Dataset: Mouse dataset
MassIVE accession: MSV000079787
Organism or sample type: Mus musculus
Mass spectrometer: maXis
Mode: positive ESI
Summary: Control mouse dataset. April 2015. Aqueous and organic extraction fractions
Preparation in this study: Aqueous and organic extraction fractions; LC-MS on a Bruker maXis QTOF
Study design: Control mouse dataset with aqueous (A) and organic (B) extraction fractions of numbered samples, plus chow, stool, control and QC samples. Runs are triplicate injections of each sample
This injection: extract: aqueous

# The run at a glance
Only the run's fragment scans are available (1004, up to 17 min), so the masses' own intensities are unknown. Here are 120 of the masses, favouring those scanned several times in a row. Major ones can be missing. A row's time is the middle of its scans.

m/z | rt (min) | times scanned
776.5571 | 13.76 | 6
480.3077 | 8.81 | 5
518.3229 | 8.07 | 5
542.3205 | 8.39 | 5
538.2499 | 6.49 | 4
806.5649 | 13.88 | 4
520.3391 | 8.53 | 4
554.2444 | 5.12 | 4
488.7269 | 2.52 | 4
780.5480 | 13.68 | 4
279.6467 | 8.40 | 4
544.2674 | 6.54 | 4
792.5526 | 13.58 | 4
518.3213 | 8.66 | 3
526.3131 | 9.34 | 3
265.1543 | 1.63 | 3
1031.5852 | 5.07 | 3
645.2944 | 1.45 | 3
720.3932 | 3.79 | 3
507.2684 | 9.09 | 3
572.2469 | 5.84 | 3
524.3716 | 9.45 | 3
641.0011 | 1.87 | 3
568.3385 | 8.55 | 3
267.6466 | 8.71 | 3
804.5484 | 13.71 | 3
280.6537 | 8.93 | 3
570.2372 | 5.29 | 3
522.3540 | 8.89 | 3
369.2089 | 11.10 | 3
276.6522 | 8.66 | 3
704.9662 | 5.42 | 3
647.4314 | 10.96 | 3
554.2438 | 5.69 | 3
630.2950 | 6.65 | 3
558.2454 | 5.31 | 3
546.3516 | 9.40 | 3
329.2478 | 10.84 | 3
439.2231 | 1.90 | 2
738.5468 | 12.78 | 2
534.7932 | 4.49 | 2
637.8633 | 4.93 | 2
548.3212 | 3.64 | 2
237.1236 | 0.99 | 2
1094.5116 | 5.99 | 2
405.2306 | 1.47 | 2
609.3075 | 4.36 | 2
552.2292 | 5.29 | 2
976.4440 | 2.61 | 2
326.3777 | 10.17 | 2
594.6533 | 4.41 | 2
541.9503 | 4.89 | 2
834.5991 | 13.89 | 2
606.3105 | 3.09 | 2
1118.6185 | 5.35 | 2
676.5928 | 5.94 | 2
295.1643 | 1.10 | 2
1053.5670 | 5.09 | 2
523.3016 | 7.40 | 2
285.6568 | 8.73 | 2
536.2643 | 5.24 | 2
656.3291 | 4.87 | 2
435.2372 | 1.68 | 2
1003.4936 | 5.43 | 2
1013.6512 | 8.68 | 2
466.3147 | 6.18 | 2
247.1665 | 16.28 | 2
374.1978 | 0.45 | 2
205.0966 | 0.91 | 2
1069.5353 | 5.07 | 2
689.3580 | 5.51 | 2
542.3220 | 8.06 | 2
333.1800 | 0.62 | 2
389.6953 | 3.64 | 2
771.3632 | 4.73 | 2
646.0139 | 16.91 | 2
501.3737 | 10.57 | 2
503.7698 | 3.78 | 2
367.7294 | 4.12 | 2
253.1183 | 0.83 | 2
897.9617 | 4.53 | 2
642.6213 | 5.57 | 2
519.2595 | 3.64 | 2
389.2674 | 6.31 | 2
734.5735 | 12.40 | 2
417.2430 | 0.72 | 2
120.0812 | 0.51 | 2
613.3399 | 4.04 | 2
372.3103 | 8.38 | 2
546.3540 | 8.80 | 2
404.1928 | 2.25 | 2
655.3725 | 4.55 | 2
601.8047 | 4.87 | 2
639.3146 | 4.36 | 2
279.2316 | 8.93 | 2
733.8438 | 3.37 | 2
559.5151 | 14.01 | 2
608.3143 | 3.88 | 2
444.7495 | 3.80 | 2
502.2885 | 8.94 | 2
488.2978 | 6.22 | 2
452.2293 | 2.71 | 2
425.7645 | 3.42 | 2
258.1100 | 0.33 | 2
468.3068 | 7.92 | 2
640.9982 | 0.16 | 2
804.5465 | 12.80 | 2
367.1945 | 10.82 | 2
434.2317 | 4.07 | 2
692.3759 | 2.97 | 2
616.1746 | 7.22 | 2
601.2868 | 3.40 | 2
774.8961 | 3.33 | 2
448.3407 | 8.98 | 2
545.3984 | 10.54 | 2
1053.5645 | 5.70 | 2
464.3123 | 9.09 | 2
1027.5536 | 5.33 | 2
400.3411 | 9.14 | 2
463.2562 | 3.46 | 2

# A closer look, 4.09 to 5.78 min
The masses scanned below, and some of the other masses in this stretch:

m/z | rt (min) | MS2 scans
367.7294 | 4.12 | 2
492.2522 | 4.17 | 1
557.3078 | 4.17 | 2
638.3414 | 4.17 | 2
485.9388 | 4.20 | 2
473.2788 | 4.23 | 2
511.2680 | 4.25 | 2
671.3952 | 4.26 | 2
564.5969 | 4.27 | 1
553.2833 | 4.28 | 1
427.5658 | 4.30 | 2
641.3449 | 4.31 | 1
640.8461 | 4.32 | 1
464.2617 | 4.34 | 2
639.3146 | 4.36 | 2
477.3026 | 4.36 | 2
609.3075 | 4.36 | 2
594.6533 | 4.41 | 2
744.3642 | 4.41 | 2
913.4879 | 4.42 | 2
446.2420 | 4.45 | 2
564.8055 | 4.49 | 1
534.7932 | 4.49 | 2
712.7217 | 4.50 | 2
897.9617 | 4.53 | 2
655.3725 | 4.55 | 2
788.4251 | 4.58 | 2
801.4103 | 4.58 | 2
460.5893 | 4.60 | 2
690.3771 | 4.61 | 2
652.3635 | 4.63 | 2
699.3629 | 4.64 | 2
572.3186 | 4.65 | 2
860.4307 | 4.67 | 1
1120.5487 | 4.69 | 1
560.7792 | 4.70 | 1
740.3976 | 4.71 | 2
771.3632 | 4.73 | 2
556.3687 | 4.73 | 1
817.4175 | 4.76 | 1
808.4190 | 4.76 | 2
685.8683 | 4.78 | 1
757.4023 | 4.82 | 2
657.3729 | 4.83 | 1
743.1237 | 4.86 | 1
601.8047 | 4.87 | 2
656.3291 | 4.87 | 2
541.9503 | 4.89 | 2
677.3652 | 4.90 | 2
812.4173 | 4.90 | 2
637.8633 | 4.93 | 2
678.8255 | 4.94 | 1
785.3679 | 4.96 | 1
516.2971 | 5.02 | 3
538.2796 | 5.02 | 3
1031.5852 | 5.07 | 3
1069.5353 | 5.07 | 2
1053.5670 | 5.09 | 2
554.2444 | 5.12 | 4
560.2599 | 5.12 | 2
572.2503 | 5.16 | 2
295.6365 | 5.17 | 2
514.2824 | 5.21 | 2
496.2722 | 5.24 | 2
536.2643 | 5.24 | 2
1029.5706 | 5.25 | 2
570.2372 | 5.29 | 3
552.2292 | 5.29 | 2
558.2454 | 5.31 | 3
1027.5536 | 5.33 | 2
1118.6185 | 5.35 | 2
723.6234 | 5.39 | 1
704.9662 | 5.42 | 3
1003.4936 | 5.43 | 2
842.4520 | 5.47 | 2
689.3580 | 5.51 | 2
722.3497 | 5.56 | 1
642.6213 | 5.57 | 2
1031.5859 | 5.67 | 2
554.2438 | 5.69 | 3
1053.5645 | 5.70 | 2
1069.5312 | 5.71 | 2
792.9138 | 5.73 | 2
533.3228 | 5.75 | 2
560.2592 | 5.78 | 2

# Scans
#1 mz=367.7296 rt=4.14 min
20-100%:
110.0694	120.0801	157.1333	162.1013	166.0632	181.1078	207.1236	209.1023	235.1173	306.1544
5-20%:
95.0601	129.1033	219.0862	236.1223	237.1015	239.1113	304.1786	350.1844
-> Small ions: 162.1013 C9H12N3+, 157.1333 C8H17N2O+, 95.0601 C5H7N2+.

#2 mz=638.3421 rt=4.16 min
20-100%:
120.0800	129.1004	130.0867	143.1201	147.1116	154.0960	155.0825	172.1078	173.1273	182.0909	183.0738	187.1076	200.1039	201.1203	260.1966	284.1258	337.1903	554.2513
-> Small ions: 147.1116 C6H15N2O2+, 130.0867 C6H12NO2+.

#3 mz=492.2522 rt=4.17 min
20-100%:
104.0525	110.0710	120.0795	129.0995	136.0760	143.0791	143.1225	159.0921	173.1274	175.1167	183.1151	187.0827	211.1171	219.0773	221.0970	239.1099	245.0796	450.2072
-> Neutral losses: C3H6 to 450.2072. Small ions: 136.0760 C8H10NO+. Commonly read as 136.0760 (tyrosine immonium), though other structures fit.

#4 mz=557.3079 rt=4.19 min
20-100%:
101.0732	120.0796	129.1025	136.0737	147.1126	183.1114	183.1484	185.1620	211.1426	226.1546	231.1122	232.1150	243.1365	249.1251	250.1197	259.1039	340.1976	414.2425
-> Unassigned.

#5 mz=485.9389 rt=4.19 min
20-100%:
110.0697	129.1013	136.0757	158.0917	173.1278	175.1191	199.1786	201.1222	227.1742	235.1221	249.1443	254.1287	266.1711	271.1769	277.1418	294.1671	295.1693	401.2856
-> Small ions: 136.0757 C8H10NO+. Commonly read as 136.0757 (tyrosine immonium), though other structures fit.

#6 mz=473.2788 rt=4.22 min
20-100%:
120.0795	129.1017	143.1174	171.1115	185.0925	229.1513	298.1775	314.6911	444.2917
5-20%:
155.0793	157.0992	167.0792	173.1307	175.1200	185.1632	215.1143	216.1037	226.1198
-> No annotation.

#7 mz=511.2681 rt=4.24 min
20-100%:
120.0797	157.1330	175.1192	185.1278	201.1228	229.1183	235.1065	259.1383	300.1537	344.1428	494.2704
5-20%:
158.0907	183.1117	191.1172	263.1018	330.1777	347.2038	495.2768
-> Unassigned.

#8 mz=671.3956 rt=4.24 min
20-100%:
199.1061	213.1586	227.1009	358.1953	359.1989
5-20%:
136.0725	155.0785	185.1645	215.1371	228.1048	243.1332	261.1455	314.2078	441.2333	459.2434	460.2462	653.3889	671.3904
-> C31H55N6O10+; most likely C31H54N6O10 as [M+H]+. No structure assigned. (p = 0.93).
Fragment ions:
671.3904: C31H55N6O10+ precursor
459.2434: C20H35N4O8+
441.2333: C20H33N4O7+
358.1953: C16H28N3O6+
261.1455: C12H17N6O+
227.1009: C10H15N2O4+
215.1371: C10H19N2O3+
213.1586: C11H21N2O2+
199.1061: C9H15N2O3+
185.1645: C10H21N2O+

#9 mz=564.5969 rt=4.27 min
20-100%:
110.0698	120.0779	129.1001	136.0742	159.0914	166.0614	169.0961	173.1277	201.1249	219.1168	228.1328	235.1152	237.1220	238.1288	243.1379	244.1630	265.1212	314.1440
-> Not annotated.

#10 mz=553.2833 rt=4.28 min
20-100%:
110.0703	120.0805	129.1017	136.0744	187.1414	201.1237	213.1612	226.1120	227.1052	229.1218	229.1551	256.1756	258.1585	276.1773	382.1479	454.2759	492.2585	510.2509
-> Small ions: 110.0703 C5H8N3+. Commonly read as 110.0703 (histidine immonium), though other structures fit.

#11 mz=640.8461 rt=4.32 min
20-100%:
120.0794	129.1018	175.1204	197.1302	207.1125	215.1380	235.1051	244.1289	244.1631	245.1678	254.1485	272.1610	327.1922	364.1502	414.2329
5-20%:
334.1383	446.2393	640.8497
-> No annotation.

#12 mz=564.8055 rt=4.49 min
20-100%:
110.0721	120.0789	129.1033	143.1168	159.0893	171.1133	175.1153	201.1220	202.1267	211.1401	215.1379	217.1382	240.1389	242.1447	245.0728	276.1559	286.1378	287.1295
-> No annotation.

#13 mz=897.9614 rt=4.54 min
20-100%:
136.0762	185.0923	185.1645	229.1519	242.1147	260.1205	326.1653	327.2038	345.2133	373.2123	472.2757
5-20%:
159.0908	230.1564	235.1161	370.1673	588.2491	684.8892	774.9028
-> Small ions: 159.0908 C10H11N2+, 136.0762 C8H10NO+. Commonly read as 159.0908 (tryptophan immonium), 136.0762 (tyrosine immonium), though other structures fit.

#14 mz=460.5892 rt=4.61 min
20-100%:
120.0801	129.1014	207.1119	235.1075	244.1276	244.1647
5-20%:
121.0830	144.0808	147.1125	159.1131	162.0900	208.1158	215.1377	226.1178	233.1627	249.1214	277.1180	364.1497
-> Small ions: 144.0808 C10H10N+.

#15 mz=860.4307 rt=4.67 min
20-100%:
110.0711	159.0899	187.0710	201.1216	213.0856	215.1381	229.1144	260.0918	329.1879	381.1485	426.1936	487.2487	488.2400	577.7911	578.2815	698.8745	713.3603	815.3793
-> Not annotated.

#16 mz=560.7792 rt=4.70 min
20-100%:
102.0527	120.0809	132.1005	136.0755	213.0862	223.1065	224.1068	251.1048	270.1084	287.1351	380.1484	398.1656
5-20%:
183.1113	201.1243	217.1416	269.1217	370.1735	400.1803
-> Small ions: 136.0755 C8H10NO+. Commonly read as 136.0755 (tyrosine immonium), though other structures fit.

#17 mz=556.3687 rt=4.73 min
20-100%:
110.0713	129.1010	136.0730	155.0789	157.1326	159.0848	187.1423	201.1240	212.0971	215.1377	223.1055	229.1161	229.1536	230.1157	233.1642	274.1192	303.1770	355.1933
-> Best ion formula, uncertain: C27H50N5O7+. (p = 0.52).
Fragment ions:
233.1642: C14H21N2O+
230.1157: C14H16NO2+
229.1536: C11H21N2O3+
215.1377: C10H19N2O3+
201.1240: C12H15N3+•
157.1326: C8H17N2O+
155.0789: C5H9N5O+•
110.0713: C5H8N3+

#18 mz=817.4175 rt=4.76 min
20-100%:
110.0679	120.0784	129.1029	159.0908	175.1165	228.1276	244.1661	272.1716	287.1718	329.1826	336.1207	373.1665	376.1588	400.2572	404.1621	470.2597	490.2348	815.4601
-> Small ions: 159.0908 C10H11N2+. Commonly read as 159.0908 (tryptophan immonium), though other structures fit.

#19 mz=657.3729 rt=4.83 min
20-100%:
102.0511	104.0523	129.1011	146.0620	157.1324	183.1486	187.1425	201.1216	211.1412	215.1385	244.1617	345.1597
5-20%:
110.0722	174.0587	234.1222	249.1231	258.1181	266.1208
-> Unassigned.

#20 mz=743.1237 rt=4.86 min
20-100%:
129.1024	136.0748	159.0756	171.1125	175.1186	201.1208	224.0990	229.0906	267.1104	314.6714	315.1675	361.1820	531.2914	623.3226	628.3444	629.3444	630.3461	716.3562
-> Small ions: 159.0756 C6H11N2O3+.

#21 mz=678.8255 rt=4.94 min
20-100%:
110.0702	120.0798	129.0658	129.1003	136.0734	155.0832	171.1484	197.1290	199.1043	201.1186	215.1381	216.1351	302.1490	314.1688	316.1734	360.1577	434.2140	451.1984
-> Small ions: 110.0702 C5H8N3+. Commonly read as 110.0702 (histidine immonium), though other structures fit.

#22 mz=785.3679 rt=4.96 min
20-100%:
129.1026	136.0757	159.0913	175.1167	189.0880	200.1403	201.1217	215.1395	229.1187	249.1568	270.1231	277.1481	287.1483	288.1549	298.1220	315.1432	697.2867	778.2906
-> Small ions: 136.0757 C8H10NO+. Commonly read as 136.0757 (tyrosine immonium), though other structures fit.

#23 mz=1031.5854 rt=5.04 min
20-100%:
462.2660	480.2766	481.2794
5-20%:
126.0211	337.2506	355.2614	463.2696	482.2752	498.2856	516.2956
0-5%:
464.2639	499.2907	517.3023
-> Composition C52H91N2O14S2+; not identified further. (p = 1.00). Likely class: Steroids and steroid derivatives.
Fragment ions:
355.2614: C24H35O2+
126.0211: C2H8NO3S+

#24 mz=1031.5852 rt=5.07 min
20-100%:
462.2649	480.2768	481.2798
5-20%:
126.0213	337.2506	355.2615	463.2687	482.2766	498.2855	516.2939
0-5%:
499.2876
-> Composition C52H91N2O14S2+; not identified further. (p = 1.00). Likely class: Steroids and steroid derivatives.
Fragment ions:
355.2615: C24H35O2+
126.0213: C2H8NO3S+

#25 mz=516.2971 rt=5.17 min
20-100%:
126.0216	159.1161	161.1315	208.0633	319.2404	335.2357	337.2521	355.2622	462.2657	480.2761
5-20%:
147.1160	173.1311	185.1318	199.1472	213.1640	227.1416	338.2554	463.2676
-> C26H46NO7S+; most likely C26H45NO7S as [M+H]+. No structure assigned. (p = 0.97).
Fragment ions:
480.2761: C26H42NO5S+
462.2657: C26H40NO4S+
355.2622: C24H35O2+
337.2521: C24H33O+
335.2357: C24H31O+
319.2404: C24H31+
227.1416: C16H19O+
213.1640: C16H21+
208.0633: C7H14NO4S+
199.1472: C15H19+
185.1318: C14H17+
173.1311: C13H17+
161.1315: C12H17+
159.1161: C12H15+
147.1160: C11H15+
126.0216: C2H8NO3S+

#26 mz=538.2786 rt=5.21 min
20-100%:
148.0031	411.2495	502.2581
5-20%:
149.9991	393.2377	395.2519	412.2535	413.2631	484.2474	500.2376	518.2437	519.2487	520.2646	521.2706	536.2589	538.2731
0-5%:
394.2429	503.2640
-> Elutes with scan 25, and the two masses fit one molecule, C26H45NO7S, as [M+H]+ there and [M+Na]+ here. Tentative: Taurocholic acid (C26H45NO7S, [M+Na]+), CC(CCC(=O)NCCS(=O)(=O)O)C1CCC2C3C(O)CC4CC(O)CCC4(C)C3CC(O)C12C, or a close isomer. Could also be taurohyocholic acid (CC(CCC(=O)NCCS(=O)(=O)O)C1CCC2C3C(O)C(O)C4CC(O)CCC4(C)C3CCC12C).
Fragment ions:
538.2731: C26H45NNaO7S+ precursor
413.2631: C24H38NaO4+

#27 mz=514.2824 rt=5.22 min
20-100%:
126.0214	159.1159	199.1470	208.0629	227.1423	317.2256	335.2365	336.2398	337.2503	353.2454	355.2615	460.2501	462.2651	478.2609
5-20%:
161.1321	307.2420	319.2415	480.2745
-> Composition C26H44NO7S+; not identified further. (p = 1.00). Likely class: Steroids and steroid derivatives.
Fragment ions:
478.2609: C26H40NO5S+
460.2501: C26H38NO4S+
355.2615: C24H35O2+
353.2454: C24H33O2+
337.2503: C24H33O+
335.2365: C24H31O+
319.2415: C24H31+
317.2256: C24H29+
307.2420: C23H31+
227.1423: C16H19O+
208.0629: C7H14NO4S+
199.1470: C15H19+
161.1321: C12H17+
159.1159: C12H15+
126.0214: C2H8NO3S+

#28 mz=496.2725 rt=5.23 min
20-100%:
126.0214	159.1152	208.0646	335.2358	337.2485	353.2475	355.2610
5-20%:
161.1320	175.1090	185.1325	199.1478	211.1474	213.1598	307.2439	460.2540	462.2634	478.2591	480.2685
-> Composition C26H42NO6S+; not identified further. (p = 1.00). Likely class: Steroids and steroid derivatives.
Fragment ions:
478.2591: C26H40NO5S+
355.2610: C24H35O2+
335.2358: C24H31O+
307.2439: C20H35S+
211.1474: C16H19+
199.1478: C15H19+
185.1325: C14H17+
161.1320: C12H17+
159.1152: C12H15+
126.0214: C2H8NO3S+

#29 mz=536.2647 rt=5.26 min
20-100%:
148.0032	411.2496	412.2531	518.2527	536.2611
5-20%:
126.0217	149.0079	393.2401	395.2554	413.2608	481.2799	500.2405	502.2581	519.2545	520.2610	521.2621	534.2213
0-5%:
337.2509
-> [M+Na]+ of C26H43NO7S; a weak lead is CC(CCC(=O)NCCS(=O)(=O)O)C1CCC2C3C(O)CC4CC(O)CCC4(C)C3CC(=O)C12C or something close to it. (p = 0.60). Likely class: Steroids and steroid derivatives.
Fragment ions:
536.2611: C26H43NNaO7S+ precursor
518.2527: C26H41NNaO6S+
126.0217: C2H8NO3S+

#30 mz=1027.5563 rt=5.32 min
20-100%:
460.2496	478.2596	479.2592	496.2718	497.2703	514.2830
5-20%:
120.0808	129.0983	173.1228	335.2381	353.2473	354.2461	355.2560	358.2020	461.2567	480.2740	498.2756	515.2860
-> Composition C52H87N2O14S2+; not identified further. (p = 0.99). Likely class: Steroids and steroid derivatives.
Fragment ions:
355.2560: C19H35N2O4+
335.2381: C21H35OS+

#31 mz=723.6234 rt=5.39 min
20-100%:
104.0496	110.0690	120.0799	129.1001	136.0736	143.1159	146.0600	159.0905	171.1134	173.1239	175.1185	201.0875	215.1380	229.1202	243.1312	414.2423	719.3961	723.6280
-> Small ions: 159.0905 C10H11N2+, 104.0496 C7H6N+. Commonly read as 159.0905 (tryptophan immonium), though other structures fit.

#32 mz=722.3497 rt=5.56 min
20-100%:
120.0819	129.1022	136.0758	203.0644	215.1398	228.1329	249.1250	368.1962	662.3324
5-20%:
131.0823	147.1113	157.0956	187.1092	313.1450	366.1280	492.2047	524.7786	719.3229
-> Small ions: 147.1113 C6H15N2O2+, 136.0758 C8H10NO+. Commonly read as 136.0758 (tyrosine immonium), though other structures fit.

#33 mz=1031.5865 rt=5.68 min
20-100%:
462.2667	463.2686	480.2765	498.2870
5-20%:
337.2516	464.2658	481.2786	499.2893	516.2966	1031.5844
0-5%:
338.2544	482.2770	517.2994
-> Composition C52H91N2O14S2+; not identified further. (p = 1.00) Likely class: Steroids and steroid derivatives.

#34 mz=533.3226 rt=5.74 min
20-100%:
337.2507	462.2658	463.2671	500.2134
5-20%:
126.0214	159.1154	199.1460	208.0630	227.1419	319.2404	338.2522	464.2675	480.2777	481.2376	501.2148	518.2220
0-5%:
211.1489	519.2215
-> [M+NH4]+ of C26H45NO7S; probably Taurocholic acid, CC(CCC(=O)NCCS(=O)(=O)O)C1CCC2C3C(O)CC4CC(O)CCC4(C)C3CC(O)C12C or a near isomer. (p = 0.79). Likely class: Steroids and steroid derivatives.
Fragment ions:
480.2777: C26H42NO5S+
462.2658: C26H40NO4S+
227.1419: C16H19O+
208.0630: C7H14NO4S+
199.1460: C15H19+
159.1154: C12H15+
126.0214: C2H8NO3S+
Ranked candidates for C26H45NO7S [M+NH4]+:
Taurocholic acid, CC(CCC(=O)NCCS(=O)(=O)O)C1CCC2C3C(O)CC4CC(O)CCC4(C)C3CC(O)C12C (41%)
CC(CCC(=O)NCCS(=O)(=O)O)C1CCC2C3(O)CCC4CC(O)CCC4(C)C3CC(O)C12C (9%)
CC(CCC(=O)NCCS(=O)(=O)O)C1CCC2C3C(O)CC4CC(O)CCC4(C)C3(O)CCC12C (5%)
CC1CC(O)CC2CC(O)C3C(CC(O)C4(C)C(C(C)CCC(=O)NCCS(=O)(=O)O)CCC34)C12 (5%)
CC(CCC(=O)NCCS(=O)(=O)O)C1C(O)CC2C3C(O)CC4CC(O)CCC4(C)C3CCC21C (4%)
not listed (36%)

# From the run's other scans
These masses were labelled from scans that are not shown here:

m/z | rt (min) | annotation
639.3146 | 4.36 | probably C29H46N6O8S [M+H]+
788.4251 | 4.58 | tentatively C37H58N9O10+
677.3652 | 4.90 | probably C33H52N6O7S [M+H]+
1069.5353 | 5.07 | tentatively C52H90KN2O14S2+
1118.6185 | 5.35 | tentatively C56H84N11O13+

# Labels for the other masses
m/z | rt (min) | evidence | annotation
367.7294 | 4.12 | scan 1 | no label
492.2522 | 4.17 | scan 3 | no label
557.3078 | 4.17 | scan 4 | no label
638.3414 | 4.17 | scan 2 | no label
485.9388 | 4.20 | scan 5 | no label
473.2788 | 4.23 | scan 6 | no label
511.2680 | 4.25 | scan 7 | no label
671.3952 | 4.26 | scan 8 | probably C31H54N6O10 [M+H]+
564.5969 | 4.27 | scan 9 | no label
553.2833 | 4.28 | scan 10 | no label
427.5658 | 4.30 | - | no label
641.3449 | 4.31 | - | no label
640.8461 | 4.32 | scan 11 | no label
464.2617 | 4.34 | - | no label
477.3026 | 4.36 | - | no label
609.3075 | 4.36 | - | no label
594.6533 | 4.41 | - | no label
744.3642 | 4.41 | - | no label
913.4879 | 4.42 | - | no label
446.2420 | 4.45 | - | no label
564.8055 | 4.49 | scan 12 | no label
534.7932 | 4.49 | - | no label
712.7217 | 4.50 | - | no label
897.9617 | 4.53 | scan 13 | no label
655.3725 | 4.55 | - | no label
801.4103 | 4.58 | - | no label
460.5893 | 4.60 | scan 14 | no label
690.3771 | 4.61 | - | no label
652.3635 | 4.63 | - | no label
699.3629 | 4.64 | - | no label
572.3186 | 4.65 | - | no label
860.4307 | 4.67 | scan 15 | no label
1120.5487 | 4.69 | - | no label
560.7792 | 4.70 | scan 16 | no label
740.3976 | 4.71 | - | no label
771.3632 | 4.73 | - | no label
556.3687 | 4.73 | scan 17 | tentatively C27H50N5O7+
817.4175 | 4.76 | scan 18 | no label
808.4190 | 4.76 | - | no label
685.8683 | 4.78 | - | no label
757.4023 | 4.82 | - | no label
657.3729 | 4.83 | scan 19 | no label
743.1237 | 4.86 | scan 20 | no label
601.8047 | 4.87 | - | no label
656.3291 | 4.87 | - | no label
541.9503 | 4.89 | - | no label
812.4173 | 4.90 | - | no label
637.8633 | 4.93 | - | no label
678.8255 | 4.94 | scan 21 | no label
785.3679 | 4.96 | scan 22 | no label
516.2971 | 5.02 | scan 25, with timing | probably [M+H]+ of the molecule that gives 538.2796 (tentatively Taurocholic acid or an isomer)
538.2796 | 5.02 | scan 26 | tentatively Taurocholic acid or an isomer, C26H45NO7S [M+Na]+
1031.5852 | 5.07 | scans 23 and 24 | C52H91N2O14S2+
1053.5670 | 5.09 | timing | probably [2M+Na]+ of the molecule that gives 538.2796 (tentatively Taurocholic acid or an isomer)
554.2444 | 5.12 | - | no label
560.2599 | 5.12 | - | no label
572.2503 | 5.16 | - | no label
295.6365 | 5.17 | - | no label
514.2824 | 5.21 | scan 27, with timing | probably [M+H]+ of the molecule that gives 536.2643 (C26H43NO7S)
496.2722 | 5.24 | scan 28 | C26H42NO6S+
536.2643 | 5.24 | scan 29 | tentatively CC(CCC(=O)NCCS(=O)(=O)O)C1CCC2C3C(O)CC4CC(O)CCC4(C)C3CC(=O)C12C or an isomer, C26H43NO7S [M+Na]+
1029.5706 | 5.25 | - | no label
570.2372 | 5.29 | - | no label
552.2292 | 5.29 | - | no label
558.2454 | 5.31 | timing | probably [M+2Na-H]+ of the molecule that gives 536.2643 (C26H43NO7S)
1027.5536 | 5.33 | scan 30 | C52H87N2O14S2+
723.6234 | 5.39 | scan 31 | no label
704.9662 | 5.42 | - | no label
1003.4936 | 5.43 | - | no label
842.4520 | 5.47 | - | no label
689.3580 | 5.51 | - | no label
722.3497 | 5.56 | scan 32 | no label
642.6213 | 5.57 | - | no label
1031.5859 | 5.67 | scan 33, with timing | probably [2M+H]+ of the molecule that gives 533.3228 (likely Taurocholic acid or an isomer)
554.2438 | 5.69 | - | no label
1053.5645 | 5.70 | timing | probably [2M+Na]+ of the molecule that gives 533.3228 (likely Taurocholic acid or an isomer)
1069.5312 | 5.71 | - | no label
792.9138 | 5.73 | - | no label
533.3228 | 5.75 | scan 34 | likely Taurocholic acid or an isomer, C26H45NO7S [M+NH4]+
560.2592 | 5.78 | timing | probably [M+2Na-H]+ of the molecule that gives 533.3228 (likely Taurocholic acid or an isomer)

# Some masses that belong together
- At 5.02 min, 3 masses probably come from one molecule, tentatively Taurocholic acid or an isomer (C26H45NO7S): 538.2796 [M+Na]+, 516.2971 [M+H]+ and 1053.5670 [2M+Na]+.
- At 5.24 min, 3 masses probably come from one molecule, tentatively CC(CCC(=O)NCCS(=O)(=O)O)C1CCC2C3C(O)CC4CC(O)CCC4(C)C3CC(=O)C12C or an isomer (C26H43NO7S): 536.2643 [M+Na]+, 514.2824 [M+H]+ and 558.2454 [M+2Na-H]+.
- At 5.75 min, 4 masses probably come from one molecule, likely Taurocholic acid or an isomer (C26H45NO7S): 533.3228 [M+NH4]+, 560.2592 [M+2Na-H]+, 1031.5859 [2M+H]+ and 1053.5645 [2M+Na]+.